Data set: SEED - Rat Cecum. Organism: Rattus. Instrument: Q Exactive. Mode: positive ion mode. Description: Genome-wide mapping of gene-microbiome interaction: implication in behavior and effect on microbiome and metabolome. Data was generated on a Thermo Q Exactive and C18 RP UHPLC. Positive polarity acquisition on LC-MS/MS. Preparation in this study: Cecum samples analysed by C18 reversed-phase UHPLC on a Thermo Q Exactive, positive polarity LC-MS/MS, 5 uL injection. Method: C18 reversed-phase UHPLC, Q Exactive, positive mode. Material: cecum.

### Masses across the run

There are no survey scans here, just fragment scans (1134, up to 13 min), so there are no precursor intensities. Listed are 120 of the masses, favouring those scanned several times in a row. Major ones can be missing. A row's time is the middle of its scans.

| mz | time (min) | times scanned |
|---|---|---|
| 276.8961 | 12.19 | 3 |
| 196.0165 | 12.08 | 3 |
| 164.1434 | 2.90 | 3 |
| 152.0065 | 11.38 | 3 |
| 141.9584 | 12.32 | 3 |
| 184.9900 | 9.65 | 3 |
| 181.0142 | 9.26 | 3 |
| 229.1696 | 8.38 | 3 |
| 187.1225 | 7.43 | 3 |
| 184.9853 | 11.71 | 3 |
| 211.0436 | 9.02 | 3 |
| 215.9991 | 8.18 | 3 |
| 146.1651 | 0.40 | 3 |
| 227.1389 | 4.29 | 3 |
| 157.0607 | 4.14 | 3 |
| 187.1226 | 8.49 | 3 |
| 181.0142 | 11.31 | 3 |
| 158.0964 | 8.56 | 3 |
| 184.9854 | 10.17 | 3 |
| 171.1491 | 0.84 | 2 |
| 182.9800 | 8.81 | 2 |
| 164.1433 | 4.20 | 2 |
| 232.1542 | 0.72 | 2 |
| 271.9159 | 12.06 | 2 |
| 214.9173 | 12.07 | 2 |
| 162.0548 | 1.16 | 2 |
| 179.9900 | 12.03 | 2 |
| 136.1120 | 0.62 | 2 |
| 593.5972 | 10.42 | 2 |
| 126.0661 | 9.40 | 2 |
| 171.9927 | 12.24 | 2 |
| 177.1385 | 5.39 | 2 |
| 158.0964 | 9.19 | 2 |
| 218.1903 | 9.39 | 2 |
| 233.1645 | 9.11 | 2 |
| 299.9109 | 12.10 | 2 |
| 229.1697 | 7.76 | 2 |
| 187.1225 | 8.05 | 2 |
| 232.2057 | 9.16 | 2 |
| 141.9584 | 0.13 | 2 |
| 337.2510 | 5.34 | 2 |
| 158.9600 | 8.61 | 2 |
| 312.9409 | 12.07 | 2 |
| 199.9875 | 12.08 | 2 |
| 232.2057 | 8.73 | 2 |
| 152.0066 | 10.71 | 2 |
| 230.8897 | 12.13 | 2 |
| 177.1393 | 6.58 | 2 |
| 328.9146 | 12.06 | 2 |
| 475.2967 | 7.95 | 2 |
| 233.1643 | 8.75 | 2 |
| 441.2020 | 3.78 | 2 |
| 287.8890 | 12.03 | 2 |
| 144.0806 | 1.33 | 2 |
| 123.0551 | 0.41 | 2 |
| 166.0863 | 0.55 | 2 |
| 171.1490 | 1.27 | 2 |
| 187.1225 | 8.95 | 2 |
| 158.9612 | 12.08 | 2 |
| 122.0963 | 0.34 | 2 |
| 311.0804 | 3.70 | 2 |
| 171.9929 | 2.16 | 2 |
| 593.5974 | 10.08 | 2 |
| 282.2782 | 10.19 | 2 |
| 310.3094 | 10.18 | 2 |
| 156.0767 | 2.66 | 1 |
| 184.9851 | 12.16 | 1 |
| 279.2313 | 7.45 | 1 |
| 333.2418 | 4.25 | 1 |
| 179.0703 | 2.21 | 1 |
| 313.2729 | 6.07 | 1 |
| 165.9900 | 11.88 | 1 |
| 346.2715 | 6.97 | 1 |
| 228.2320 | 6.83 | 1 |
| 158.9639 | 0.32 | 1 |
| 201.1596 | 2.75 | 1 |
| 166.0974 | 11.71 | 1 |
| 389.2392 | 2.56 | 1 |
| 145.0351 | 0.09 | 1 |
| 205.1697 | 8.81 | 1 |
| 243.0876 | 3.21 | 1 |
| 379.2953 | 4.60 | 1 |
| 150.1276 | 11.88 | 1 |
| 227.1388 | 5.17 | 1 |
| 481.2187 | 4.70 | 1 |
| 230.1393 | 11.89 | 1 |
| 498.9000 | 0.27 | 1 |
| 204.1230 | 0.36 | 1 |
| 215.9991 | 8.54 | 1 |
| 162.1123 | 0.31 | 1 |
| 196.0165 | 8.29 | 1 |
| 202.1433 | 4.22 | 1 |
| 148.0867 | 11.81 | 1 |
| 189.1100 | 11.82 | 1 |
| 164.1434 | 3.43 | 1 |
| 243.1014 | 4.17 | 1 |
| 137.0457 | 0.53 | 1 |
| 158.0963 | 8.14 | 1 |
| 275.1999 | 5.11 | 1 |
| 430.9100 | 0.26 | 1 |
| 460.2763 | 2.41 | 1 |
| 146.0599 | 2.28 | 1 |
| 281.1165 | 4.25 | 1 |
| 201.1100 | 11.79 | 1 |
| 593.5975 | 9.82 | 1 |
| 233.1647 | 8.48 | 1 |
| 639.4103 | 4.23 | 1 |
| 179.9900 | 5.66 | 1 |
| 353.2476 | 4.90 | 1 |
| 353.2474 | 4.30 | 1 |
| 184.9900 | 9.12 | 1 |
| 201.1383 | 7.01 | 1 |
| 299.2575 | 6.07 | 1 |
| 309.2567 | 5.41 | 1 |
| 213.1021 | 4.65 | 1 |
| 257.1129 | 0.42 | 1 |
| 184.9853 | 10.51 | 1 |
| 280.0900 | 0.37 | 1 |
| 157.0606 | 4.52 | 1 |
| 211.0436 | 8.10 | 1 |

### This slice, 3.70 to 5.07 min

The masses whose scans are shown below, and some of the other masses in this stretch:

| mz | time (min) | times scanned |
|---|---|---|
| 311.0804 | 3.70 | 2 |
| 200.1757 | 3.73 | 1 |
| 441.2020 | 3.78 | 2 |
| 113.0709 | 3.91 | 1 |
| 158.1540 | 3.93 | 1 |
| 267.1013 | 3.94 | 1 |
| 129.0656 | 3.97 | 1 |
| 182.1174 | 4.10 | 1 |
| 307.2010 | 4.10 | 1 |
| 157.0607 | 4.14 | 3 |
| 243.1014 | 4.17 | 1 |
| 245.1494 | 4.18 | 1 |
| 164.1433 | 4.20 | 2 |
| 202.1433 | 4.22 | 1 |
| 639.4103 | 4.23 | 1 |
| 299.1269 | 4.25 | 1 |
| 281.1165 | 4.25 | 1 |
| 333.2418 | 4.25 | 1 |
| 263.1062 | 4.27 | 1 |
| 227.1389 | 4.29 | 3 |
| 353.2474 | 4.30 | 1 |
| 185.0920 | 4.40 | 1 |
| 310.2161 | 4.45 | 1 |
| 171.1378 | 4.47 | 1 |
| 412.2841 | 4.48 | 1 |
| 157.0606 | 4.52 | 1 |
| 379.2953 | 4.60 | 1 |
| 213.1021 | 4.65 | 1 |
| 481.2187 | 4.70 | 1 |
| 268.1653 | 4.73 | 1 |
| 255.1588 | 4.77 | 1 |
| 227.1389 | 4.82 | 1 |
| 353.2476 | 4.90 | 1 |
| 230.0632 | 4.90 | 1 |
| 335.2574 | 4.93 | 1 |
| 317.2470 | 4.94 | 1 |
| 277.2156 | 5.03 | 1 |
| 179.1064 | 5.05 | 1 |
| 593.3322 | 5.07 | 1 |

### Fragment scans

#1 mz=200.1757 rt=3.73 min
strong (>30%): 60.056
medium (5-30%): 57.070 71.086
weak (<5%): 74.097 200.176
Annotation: Likely formula C10H21N3O ([M+H]+, ion C10H22N3O+). Estimated probability 0.99.
Chance of each structure for C10H21N3O [M+H]+: N-(diaminomethylidene)nonanamide, CCCCCCCCC(=O)N=C(N)N (in silico) (10%); other (90%)
Fragment ions: 200.176 C10H22N3O+ precursor; 71.086 C5H11+; 57.070 C4H9+

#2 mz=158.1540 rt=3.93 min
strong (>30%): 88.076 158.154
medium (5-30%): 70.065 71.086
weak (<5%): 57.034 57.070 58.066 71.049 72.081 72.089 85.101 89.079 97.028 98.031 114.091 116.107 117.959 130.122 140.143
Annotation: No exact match. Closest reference: Valnoctamide, CCC(C)C(CC)C(N)=O ([M+H]+ 144.1383), shifted by +14.0157 (+CH2). Formula C9H19NO, [M+H]+. Suggests one more CH2 (methylated form or homolog). The link is tentative.
Fragment ions: 158.154 C9H20NO+ precursor; 140.143 C9H18N+; 130.122 C7H16NO+; 116.107 C6H14NO+; 114.091 C6H12NO+; 88.076 C4H10NO+; 85.101 C6H13+; 72.081 C4H10N+; 71.086 C5H11+; 71.049 C4H7O+; 70.065 C4H8N+; 58.066 C3H8N+; 57.070 C4H9+; 57.034 C3H5O+

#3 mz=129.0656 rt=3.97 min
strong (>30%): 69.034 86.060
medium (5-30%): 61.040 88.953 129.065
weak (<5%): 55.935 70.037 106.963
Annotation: Composition C5H9N2O2+; not identified further. Possibly formed in the source. Estimated probability 1.00.
Fragment ions: 129.065 C5H9N2O2+ precursor; 86.060 C4H8NO+; 69.034 C4H5O+

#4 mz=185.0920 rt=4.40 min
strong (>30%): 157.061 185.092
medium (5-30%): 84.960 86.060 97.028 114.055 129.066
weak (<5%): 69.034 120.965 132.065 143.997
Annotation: Likely formula C8H12N2O3 ([M+H]+, ion C8H13N2O3+). Estimated probability 0.99.
Chance of each structure for C8H12N2O3 [M+H]+: barbital, CCC1(CC)C(=O)NC(=O)NC1=O (39%); 1,5-diethyl-1,3-diazinane-2,4,6-trione, CCC1C(=O)NC(=O)N(CC)C1=O (4%); 6-ethoxy-5,5-dimethylpyrimidine-2,4-dione, CCOC1=NC(=O)NC(=O)C1(C)C (3%); other (54%)
Fragment ions: 185.092 C8H13N2O3+ precursor; 157.061 C6H9N2O3+; 129.066 C5H9N2O2+; 114.055 C5H8NO2+; 97.028 C5H5O2+; 86.060 C4H8NO+

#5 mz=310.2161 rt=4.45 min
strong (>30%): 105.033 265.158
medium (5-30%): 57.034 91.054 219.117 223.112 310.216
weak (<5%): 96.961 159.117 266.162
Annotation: Composition C21H28NO+; not identified further. Estimated probability 1.00. Class: Benzene and substituted derivatives.
Fragment ions: 310.216 C21H28NO+ precursor; 265.158 C19H21O+; 223.112 C16H15O+; 159.117 C12H15+; 105.033 C7H5O+; 91.054 C7H7+; 57.034 C3H5O+

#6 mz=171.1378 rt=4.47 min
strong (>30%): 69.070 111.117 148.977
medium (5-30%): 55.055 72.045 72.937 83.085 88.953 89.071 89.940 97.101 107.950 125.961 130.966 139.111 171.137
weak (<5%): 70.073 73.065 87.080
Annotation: Composition C10H19O2+; not identified further. Estimated probability 0.96.
Fragment ions: 171.137 C10H19O2+ precursor; 139.111 C9H15O+; 111.117 C8H15+; 97.101 C7H13+; 83.085 C6H11+; 73.065 C4H9O+; 69.070 C5H9+; 55.055 C4H7+

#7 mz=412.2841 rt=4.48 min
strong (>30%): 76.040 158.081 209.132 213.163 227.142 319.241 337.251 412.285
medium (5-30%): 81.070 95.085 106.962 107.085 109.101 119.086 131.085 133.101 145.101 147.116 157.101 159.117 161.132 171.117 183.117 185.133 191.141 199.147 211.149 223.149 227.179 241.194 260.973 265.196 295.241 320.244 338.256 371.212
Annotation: Composition C26H38NO3+; not identified further. Estimated probability 0.99. Class: Steroids and steroid derivatives.
Fragment ions: 412.285 C26H38NO3+ precursor; 337.251 C24H33O+; 319.241 C24H31+; 295.241 C22H31+; 241.194 C18H25+; 227.179 C17H23+; 227.142 C16H19O+; 213.163 C16H21+; 211.149 C16H19+; 209.132 C16H17+; 199.147 C15H19+; 185.133 C14H17+; 183.117 C14H15+; 171.117 C13H15+; 161.132 C12H17+; 159.117 C12H15+; 158.081 C7H12NO3+; 157.101 C12H13+; 147.116 C11H15+; 145.101 C11H13+; 133.101 C10H13+; 131.085 C10H11+; 119.086 C9H11+; 109.101 C8H13+; 107.085 C8H11+; 95.085 C7H11+; 81.070 C6H9+; 76.040 C2H6NO2+

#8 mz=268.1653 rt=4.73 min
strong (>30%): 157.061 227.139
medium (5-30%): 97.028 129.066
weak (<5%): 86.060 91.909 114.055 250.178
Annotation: Composition C13H22N3O3+; not identified further. Another ion of the same compound would help confirm this. Estimated probability 0.97.
Fragment ions: 227.139 C11H19N2O3+; 157.061 C6H9N2O3+; 129.066 C5H9N2O2+; 97.028 C5H5O2+

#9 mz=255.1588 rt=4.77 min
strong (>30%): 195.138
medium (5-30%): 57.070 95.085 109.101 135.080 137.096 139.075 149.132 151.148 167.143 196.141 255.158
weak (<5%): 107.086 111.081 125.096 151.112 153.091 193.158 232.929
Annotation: Likely formula C14H22O4 ([M+H]+, ion C14H23O4+). Estimated probability 0.90.
Fragment ions: 255.158 C14H23O4+ precursor; 195.138 C12H19O2+; 167.143 C11H19O+; 151.148 C11H19+; 149.132 C11H17+; 139.075 C8H11O2+; 137.096 C9H13O+; 135.080 C9H11O+; 109.101 C8H13+; 95.085 C7H11+; 57.070 C4H9+

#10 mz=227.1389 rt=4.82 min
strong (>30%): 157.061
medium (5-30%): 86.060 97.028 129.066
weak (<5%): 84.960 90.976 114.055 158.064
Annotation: Likely formula C11H18N2O3 ([M+H]+, ion C11H19N2O3+). Estimated probability 1.00. Class: Azolidines.
Fragment ions: 157.061 C6H9N2O3+; 129.066 C5H9N2O2+; 97.028 C5H5O2+; 86.060 C4H8NO+

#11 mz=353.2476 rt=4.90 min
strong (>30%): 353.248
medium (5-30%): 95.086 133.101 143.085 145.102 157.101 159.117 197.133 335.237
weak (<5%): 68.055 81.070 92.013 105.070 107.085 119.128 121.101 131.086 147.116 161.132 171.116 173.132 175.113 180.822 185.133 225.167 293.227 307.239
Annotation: Ion formula probably C24H33O2+. Estimated probability 0.80.
Fragment ions: 353.248 C24H33O2+ precursor; 335.237 C24H31O+; 197.133 C15H17+; 185.133 C14H17+; 173.132 C13H17+; 171.116 C13H15+; 161.132 C12H17+; 159.117 C12H15+; 157.101 C12H13+; 147.116 C11H15+; 145.102 C11H13+; 143.085 C11H11+; 133.101 C10H13+; 131.086 C10H11+; 121.101 C9H13+; 107.085 C8H11+; 105.070 C8H9+; 95.086 C7H11+; 81.070 C6H9+

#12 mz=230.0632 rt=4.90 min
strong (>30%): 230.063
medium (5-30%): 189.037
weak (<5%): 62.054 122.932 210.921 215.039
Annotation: Composition C13H12NOS+; not identified further. Estimated probability 0.92.
Fragment ions: 230.063 C13H12NOS+ precursor; 215.039 C12H9NOS+•; 189.037 C11H9OS+

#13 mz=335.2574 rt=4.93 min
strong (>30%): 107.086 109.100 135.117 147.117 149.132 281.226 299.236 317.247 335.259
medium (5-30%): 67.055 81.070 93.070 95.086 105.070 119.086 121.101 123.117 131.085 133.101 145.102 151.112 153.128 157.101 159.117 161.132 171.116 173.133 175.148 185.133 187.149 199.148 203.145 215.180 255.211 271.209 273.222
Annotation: Tentative: 11-Keto-pregnanediol (C21H34O3, [M+H]+), CC(O)C1CCC2C3CCC4CC(O)CCC4(C)C3C(=O)CC12C, or a close isomer. Compound class: Steroids and steroid derivatives.
Fragment ions: 335.259 C21H35O3+ precursor; 317.247 C21H33O2+; 299.236 C21H31O+; 281.226 C21H29+; 255.211 C19H27+; 215.180 C16H23+; 187.149 C14H19+; 175.148 C13H19+; 173.133 C13H17+; 171.116 C13H15+; 161.132 C12H17+; 159.117 C12H15+; 157.101 C12H13+; 149.132 C11H17+; 147.117 C11H15+; 135.117 C10H15+; 133.101 C10H13+; 131.085 C10H11+; 123.117 C9H15+; 121.101 C9H13+; 119.086 C9H11+; 109.100 C8H13+; 107.086 C8H11+; 105.070 C8H9+; 95.086 C7H11+

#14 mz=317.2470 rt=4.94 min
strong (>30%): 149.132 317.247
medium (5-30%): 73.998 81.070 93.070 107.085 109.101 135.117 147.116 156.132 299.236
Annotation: Comes out with scan 13, and the two masses fit one molecule, C21H34O3, as [M+H]+ there and [M+H-H2O]+ here. That would make the ion C21H33O2+.
Fragment ions: 317.247 C21H33O2+ precursor; 299.236 C21H31O+; 149.132 C11H17+; 147.116 C11H15+; 135.117 C10H15+; 109.101 C8H13+; 107.085 C8H11+; 93.070 C7H9+; 81.070 C6H9+

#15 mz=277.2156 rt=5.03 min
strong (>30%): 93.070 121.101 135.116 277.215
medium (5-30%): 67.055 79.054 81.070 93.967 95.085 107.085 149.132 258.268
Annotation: Composition C18H29O2+; not identified further. Estimated probability 1.00. Class: Fatty Acyls.
Fragment ions: 277.215 C18H29O2+ precursor; 149.132 C11H17+; 135.116 C10H15+; 121.101 C9H13+; 107.085 C8H11+; 95.085 C7H11+; 93.070 C7H9+; 81.070 C6H9+; 79.054 C6H7+; 67.055 C5H7+

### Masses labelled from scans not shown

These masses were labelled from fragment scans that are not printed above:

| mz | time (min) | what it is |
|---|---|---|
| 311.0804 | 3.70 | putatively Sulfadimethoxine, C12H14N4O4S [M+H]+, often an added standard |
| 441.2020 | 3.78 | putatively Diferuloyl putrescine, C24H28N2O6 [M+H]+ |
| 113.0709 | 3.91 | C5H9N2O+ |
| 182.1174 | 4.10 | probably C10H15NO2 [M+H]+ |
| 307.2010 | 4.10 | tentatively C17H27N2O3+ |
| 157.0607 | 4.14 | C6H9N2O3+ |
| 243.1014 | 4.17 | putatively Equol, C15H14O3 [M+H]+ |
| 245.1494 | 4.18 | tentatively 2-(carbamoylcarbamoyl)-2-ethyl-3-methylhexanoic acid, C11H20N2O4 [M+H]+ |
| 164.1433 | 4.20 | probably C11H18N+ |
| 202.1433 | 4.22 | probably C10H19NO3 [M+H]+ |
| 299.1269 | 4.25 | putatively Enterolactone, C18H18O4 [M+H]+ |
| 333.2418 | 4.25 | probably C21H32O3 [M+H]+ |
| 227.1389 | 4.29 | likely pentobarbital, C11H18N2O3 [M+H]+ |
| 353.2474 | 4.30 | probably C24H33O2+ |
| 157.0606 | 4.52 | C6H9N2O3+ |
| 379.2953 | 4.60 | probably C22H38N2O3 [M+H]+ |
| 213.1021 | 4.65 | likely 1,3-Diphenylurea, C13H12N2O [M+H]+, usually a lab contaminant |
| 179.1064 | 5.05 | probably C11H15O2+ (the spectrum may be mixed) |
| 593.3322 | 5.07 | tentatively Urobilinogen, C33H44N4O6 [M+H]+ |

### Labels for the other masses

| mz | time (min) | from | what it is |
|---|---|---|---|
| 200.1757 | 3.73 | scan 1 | probably C10H21N3O [M+H]+ |
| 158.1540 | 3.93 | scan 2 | probably C9H19NO [M+H]+ |
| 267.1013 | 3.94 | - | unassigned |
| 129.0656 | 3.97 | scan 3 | C5H9N2O2+ |
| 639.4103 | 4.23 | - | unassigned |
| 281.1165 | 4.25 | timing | probably [M+H-H2O]+ of the molecule that gives 299.1269 (putatively Enterolactone) |
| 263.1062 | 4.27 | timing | probably [M+H-2H2O]+ of the molecule that gives 299.1269 (putatively Enterolactone) |
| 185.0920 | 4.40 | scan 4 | probably C8H12N2O3 [M+H]+ |
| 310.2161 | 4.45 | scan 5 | C21H28NO+ |
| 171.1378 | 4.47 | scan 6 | C10H19O2+ |
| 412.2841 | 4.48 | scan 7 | C26H38NO3+ |
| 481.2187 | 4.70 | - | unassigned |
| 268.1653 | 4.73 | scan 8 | probably C13H22N3O3+ |
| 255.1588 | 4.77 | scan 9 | probably C14H22O4 [M+H]+ |
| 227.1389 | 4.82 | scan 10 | probably C11H18N2O3 [M+H]+ |
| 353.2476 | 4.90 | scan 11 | tentatively C24H33O2+ |
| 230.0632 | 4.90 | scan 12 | C13H12NOS+ |
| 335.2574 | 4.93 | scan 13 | tentatively 11-Keto-pregnanediol or an isomer, C21H34O3 [M+H]+ |
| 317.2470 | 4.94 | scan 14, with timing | probably [M+H-H2O]+ of the molecule that gives 335.2574 (tentatively 11-Keto-pregnanediol or an isomer) |
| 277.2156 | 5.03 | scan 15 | C18H29O2+ |

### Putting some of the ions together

- At 4.25 min, 3 masses probably come from one molecule, putatively Enterolactone (C18H18O4): 299.1269 [M+H]+, 281.1165 [M+H-H2O]+ and 263.1062 [M+H-2H2O]+.
- At 4.93 min, 2 masses probably come from one molecule, tentatively 11-Keto-pregnanediol or an isomer (C21H34O3): 335.2574 [M+H]+ and 317.2470 [M+H-H2O]+.